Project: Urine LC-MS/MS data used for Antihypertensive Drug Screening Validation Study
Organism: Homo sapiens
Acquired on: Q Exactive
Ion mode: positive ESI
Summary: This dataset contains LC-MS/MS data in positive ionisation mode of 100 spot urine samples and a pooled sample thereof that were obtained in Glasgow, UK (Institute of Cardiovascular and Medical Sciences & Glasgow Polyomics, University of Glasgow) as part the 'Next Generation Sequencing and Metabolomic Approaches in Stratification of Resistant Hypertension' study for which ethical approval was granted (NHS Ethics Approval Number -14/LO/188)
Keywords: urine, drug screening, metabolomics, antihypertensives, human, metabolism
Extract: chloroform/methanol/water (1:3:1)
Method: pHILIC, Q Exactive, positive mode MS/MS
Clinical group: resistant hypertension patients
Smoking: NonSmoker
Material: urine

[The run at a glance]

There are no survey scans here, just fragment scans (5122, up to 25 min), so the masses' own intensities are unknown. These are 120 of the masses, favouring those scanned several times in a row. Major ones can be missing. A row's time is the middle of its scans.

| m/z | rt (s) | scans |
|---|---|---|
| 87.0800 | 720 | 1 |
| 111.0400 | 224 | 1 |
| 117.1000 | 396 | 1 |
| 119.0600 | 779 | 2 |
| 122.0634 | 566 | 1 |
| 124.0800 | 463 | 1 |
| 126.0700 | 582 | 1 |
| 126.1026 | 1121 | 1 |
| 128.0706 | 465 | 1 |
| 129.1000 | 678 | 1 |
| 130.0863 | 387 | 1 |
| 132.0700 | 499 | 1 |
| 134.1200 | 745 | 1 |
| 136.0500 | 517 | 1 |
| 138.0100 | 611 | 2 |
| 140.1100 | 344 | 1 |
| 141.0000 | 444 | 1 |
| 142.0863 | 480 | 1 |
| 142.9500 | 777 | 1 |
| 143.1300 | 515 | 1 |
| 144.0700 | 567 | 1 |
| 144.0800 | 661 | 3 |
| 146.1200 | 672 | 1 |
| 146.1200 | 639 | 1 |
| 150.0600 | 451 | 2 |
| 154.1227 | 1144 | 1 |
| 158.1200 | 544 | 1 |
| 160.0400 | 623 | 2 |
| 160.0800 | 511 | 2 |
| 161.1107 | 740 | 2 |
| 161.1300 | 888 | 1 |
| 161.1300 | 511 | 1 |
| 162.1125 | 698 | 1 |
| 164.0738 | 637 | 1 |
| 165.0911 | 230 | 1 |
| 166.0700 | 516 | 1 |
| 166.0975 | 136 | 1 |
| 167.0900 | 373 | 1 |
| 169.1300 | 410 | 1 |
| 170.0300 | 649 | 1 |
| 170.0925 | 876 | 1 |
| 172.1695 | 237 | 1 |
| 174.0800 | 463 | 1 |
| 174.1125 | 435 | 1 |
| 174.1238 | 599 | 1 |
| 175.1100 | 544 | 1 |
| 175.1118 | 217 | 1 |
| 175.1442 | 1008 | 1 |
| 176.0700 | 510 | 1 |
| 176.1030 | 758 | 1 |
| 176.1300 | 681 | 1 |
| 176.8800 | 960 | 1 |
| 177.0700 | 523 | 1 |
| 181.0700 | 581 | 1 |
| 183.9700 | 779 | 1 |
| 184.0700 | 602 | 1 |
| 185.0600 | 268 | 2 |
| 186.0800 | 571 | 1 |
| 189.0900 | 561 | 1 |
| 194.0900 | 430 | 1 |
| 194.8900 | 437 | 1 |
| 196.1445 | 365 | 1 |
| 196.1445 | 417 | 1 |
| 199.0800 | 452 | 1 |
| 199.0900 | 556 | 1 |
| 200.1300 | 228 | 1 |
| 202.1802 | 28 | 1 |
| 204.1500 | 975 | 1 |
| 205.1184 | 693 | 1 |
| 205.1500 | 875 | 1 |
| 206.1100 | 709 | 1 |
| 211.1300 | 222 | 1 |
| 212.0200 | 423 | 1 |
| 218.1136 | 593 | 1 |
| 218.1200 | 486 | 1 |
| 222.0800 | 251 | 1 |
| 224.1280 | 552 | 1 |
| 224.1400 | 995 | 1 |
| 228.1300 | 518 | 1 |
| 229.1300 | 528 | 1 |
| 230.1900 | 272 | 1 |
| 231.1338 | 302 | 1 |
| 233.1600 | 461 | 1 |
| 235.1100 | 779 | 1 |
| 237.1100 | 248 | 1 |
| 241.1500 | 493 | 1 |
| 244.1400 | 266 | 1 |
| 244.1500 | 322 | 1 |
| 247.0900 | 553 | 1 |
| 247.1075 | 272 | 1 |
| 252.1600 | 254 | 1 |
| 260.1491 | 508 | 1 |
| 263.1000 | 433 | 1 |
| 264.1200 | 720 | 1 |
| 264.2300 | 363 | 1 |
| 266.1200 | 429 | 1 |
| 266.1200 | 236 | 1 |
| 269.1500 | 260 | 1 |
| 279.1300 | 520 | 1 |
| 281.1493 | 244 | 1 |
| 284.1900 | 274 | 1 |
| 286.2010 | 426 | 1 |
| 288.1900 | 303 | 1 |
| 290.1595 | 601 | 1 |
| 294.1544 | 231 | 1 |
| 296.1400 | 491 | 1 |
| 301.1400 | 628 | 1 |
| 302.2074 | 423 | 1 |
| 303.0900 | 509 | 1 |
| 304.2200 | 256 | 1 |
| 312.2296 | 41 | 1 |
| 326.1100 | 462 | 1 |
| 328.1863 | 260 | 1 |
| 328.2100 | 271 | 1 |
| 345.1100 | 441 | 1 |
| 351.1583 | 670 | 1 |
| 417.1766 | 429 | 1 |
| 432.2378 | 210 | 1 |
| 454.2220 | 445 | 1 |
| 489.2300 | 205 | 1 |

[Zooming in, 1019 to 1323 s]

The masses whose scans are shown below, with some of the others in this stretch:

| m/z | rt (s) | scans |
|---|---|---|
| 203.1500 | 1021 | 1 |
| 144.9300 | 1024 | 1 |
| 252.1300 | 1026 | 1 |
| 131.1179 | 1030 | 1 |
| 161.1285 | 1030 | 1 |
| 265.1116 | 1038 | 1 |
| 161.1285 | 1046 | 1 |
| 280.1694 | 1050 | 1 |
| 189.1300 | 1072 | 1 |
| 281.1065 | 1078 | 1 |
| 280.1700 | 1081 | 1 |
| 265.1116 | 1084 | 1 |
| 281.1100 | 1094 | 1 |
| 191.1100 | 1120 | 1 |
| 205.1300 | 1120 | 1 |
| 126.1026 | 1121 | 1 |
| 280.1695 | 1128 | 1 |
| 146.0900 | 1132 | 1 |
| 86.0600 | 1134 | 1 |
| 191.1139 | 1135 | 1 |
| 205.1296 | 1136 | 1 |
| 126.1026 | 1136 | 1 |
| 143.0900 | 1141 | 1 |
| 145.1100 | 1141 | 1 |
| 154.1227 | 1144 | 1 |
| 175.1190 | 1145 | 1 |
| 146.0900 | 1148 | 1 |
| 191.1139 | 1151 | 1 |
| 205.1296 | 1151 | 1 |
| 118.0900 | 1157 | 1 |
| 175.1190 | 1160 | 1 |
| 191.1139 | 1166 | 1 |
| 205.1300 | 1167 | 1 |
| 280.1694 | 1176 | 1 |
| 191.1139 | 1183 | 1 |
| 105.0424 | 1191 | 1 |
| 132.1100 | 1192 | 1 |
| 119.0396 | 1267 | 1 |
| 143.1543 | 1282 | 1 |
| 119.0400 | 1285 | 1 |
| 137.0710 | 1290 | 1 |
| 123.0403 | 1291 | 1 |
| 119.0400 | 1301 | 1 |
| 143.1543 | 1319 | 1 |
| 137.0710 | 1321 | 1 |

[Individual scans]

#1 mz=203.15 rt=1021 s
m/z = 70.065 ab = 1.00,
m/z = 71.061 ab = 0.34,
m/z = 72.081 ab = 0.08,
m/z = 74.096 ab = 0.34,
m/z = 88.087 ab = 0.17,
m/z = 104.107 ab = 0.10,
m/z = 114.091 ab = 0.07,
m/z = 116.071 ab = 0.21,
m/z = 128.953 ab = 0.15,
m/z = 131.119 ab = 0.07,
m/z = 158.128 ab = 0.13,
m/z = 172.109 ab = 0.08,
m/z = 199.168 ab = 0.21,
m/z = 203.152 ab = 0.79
[M+H]+ of C8H18N4O2. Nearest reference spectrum Symmetric dimethylarginine, CN=C(NC)NCCCC(N)C(=O)O; the fit is partial, so an isomer is as likely. The spectrum does not separate it from N,N-dimethylarginine (CN(C)C(=N)NCCCC(N)C(=O)O). (Organic acids and derivatives / Carboxylic acids and derivatives).
Annotated peaks:
m/z 203.152 C8H19N4O2+ precursor
m/z 158.128 C7H16N3O+ (loss of CH3NO)
m/z 116.071 C5H10NO2+ (loss of C3H9N3)
m/z 88.087 C3H10N3+
m/z 72.081 C4H10N+
m/z 71.061 C3H7N2+
m/z 70.065 C4H8N+

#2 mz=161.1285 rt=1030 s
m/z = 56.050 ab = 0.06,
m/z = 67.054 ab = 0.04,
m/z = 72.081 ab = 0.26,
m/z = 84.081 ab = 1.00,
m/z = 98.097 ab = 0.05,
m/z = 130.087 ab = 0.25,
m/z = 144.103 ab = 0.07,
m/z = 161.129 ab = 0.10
Putatively N-Methyllysine (C7H16N2O2, [M+H]+): C(CCNC)CC(N)C(=O)O. Compound class: Organic acids and derivatives > Carboxylic acids and derivatives.
Annotated peaks:
m/z 161.129 C7H17N2O2+ precursor
m/z 144.103 C7H14NO2+ (loss of NH3)
m/z 130.087 C6H12NO2+ (loss of CH5N)
m/z 98.097 C6H12N+ (loss of CH5NO2)
m/z 84.081 C5H10N+ (loss of C2H7NO2)
m/z 67.054 C5H7+
m/z 56.050 C3H6N+

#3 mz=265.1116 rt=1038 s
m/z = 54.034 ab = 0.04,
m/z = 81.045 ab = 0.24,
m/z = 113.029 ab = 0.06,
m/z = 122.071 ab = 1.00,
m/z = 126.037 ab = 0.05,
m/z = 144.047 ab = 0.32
[M]+ of Thiamine (C12H17N4OS); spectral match. Cc1ncc(C[n+]2csc(CCO)c2C)c(=N)[nH]1.
Annotated peaks:
m/z 144.047 C6H10NOS+
m/z 126.037 C6H8NS+
m/z 122.071 C6H8N3+ (*Cc1cnc(C)[nH]c1=N)
m/z 81.045 C4H5N2+
m/z 54.034 C3H4N+

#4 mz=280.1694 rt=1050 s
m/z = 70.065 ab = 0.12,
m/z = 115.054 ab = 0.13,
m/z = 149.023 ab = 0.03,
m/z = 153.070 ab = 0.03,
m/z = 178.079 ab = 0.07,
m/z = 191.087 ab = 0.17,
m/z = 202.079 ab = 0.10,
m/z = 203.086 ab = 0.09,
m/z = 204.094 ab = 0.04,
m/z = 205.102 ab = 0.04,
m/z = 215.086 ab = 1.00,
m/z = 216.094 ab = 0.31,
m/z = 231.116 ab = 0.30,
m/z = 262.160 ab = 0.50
Small ions: 115.054 C9H7+, 70.065 C4H8N+.

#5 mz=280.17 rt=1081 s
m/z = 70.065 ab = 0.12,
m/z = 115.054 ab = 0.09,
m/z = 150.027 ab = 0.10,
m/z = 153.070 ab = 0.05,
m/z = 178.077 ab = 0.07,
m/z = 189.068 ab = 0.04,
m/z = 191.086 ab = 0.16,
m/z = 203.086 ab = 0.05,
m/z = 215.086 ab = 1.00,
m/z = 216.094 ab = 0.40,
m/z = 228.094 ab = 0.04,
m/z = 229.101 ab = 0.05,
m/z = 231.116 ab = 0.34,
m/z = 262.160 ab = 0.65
Small ions: 115.054 C9H7+, 70.065 C4H8N+.

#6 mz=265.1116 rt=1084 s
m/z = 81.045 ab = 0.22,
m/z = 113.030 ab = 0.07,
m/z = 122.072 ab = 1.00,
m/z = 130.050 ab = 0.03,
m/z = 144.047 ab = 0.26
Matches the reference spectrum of Thiamine. Formula C12H17N4OS, ion [M]+, structure Cc1ncc(C[n+]2csc(CCO)c2C)c(=N)[nH]1. Class: Organoheterocyclic compounds / Diazines.
Annotated peaks:
m/z 144.047 C6H10NOS+
m/z 122.072 C6H8N3+ (*Cc1cnc(C)[nH]c1=N)
m/z 81.045 C4H5N2+

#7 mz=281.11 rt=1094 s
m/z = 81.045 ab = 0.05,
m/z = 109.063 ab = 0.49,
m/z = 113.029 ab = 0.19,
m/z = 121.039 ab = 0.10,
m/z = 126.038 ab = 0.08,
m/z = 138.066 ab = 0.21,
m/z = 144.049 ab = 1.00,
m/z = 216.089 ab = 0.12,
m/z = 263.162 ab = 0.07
Small ions: 138.066 C6H8N3O+, 81.045 C4H5N2+.

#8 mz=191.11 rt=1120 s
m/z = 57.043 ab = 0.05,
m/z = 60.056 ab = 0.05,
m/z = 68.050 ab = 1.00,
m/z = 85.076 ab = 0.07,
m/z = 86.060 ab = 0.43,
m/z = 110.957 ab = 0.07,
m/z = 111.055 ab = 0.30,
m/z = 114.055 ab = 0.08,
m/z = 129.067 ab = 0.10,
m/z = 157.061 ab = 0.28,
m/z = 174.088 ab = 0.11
No annotation.

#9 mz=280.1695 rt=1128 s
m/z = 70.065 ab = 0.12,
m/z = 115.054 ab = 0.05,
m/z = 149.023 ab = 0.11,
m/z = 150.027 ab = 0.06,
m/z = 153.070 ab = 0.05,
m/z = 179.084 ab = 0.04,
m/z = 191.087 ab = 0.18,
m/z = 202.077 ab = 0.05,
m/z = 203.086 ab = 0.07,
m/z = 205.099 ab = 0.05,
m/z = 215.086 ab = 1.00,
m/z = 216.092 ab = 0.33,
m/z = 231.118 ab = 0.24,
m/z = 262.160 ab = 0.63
Small ions: 153.070 C12H9+, 115.054 C9H7+, 70.065 C4H8N+.

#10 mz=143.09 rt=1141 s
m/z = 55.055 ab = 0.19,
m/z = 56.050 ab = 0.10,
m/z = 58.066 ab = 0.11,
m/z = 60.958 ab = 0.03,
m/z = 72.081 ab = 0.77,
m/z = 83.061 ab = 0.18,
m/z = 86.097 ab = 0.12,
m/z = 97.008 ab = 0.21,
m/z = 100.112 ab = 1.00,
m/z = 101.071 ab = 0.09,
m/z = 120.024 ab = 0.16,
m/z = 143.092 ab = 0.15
Small ions: 55.055 C4H7+.

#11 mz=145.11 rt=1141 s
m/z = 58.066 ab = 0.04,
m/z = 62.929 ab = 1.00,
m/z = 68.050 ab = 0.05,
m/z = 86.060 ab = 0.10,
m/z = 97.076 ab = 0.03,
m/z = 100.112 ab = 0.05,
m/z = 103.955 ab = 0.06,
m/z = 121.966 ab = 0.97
Reads as inorganic or metal-containing ion. (p = 0.80)

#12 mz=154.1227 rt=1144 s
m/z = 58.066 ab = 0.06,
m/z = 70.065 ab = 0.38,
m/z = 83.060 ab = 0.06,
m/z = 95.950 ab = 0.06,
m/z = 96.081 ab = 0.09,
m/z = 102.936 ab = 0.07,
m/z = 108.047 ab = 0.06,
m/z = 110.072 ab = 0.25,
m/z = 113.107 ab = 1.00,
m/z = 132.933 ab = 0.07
Small ions: 96.081 C6H10N+, 83.060 C4H7N2+, 70.065 C4H8N+, 58.066 C3H8N+.

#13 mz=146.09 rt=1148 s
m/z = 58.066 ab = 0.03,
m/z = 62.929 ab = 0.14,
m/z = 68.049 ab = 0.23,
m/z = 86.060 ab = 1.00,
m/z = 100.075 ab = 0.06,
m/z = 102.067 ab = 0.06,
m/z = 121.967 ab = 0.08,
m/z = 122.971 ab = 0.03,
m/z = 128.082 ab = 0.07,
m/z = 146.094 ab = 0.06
Small ions: 102.067 C3H8N3O+.

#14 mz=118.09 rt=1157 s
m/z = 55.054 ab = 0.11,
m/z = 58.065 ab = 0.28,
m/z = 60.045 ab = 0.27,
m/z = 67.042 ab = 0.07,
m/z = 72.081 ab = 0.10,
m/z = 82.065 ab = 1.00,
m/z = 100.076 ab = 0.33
No confident match or formula.

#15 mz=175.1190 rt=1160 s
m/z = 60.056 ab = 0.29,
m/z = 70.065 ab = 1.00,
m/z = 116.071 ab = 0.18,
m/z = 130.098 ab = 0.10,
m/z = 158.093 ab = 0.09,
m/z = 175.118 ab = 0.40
C6H14N4O2, seen as [M+H]+. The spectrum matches Arginine, N=C(N)NCCCC(N)C(=O)O (MSI level 2).
Annotated peaks:
m/z 175.118 C6H15N4O2+ precursor
m/z 158.093 C6H12N3O2+ (loss of NH3)
m/z 130.098 C5H12N3O+ (loss of CH3NO)
m/z 116.071 C5H10NO2+ (*CCCC(N)C(=O)O)
m/z 70.065 C4H8N+

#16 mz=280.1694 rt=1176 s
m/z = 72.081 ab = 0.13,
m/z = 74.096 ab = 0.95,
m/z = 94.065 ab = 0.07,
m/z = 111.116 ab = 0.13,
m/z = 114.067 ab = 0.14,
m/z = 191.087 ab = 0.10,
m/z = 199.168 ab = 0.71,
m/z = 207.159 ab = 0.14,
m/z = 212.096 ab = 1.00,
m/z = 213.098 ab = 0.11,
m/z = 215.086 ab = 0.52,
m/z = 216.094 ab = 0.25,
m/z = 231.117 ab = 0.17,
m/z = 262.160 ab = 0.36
Small ions: 111.116 C8H15+, 94.065 C6H8N+, 74.096 C4H12N+, 72.081 C4H10N+.

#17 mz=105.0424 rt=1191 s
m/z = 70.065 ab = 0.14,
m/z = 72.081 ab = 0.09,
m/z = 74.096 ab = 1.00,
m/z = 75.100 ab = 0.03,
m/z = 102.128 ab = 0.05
No annotation.

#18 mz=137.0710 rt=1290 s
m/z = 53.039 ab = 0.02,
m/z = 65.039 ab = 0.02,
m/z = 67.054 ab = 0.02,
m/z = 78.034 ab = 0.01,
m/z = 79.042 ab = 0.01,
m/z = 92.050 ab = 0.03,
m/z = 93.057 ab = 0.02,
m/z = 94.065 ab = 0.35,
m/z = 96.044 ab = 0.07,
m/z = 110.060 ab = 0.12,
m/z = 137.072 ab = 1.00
C7H9N2O, seen as [M]+. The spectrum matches 1-Methylnicotinamide, C[n+]1cccc(C(N)=O)c1 (MSI level 2).
Annotated peaks:
m/z 137.072 C7H9N2O+ precursor
m/z 110.060 C6H8NO+ (loss of HCN)
m/z 96.044 C5H6NO+ (loss of C2H3N)
m/z 94.065 C6H8N+ (loss of HNCO)
m/z 92.050 C6H6N+ (loss of CH3NO)
m/z 78.034 C5H4N+ (loss of C2H5NO)
m/z 67.054 C5H7+ (loss of C2H2N2O)
m/z 65.039 C5H5+ (loss of C2H4N2O)
m/z 53.039 C4H5+ (loss of C3H4N2O)

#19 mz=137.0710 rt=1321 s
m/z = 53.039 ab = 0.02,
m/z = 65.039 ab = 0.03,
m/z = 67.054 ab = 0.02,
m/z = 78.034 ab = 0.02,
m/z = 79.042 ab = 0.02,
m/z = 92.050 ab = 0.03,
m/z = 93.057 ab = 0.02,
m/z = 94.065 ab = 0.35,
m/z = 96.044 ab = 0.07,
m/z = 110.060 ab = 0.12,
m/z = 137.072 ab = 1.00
Putatively 1-Methylnicotinamide (C7H9N2O, [M]+): C[n+]1cccc(C(N)=O)c1.
Annotated peaks:
m/z 137.072 C7H9N2O+ precursor
m/z 110.060 C6H8NO+ (loss of HCN)
m/z 96.044 C5H6NO+ (loss of C2H3N)
m/z 94.065 C6H8N+ (loss of HNCO)
m/z 92.050 C6H6N+ (loss of CH3NO)
m/z 78.034 C5H4N+ (loss of C2H5NO)
m/z 67.054 C5H7+ (loss of C2H2N2O)
m/z 65.039 C5H5+ (loss of C2H4N2O)
m/z 53.039 C4H5+ (loss of C3H4N2O)

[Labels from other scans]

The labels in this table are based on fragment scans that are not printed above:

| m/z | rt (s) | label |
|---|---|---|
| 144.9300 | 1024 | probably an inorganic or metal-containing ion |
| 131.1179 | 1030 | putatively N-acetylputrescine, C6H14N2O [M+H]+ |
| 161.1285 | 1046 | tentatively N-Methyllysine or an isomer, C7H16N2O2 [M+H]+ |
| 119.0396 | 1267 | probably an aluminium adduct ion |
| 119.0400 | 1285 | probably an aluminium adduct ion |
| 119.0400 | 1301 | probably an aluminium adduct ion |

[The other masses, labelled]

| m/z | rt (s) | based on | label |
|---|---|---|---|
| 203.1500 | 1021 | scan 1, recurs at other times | tentatively Symmetric dimethylarginine or an isomer, C8H18N4O2 [M+H]+ (perhaps background, or a peak's tail) |
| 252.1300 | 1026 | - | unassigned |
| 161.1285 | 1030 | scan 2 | putatively N-Methyllysine, C7H16N2O2 [M+H]+ |
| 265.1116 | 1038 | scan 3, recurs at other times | putatively Thiamine, C12H17N4OS [M]+ (perhaps background, or a peak's tail) |
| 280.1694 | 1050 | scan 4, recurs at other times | unassigned (perhaps background, or a peak's tail) |
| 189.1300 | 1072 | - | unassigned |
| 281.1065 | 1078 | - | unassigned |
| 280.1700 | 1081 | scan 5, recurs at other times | unassigned (perhaps background, or a peak's tail) |
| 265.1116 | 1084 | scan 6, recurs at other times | putatively Thiamine, C12H17N4OS [M]+ (perhaps background, or a peak's tail) |
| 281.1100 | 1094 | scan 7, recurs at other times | unassigned (perhaps background, or a peak's tail) |
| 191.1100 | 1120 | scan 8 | unassigned |
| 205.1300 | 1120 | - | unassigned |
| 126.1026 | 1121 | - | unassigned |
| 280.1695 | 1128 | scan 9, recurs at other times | unassigned (perhaps background, or a peak's tail) |
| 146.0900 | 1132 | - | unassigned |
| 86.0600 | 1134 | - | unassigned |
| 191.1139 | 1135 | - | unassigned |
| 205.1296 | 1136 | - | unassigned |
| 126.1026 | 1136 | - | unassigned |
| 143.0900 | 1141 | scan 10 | unassigned |
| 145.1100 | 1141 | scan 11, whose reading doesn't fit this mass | unassigned |
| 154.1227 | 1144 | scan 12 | unassigned |
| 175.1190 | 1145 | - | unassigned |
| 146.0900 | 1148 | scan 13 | unassigned |
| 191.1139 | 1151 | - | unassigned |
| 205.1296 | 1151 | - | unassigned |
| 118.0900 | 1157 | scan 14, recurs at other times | unassigned (perhaps background, or a peak's tail) |
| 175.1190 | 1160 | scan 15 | putatively Arginine, C6H14N4O2 [M+H]+ |
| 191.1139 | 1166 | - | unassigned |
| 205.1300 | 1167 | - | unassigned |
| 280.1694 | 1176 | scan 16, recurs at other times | unassigned (perhaps background, or a peak's tail) |
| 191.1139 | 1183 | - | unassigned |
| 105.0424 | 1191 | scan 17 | unassigned |
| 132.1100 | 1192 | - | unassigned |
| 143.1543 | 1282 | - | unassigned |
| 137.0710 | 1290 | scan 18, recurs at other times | putatively 1-Methylnicotinamide, C7H9N2O [M]+ (perhaps background, or a peak's tail) |
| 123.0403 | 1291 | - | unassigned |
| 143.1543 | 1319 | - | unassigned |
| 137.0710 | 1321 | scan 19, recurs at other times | putatively 1-Methylnicotinamide, C7H9N2O [M]+ (perhaps background, or a peak's tail) |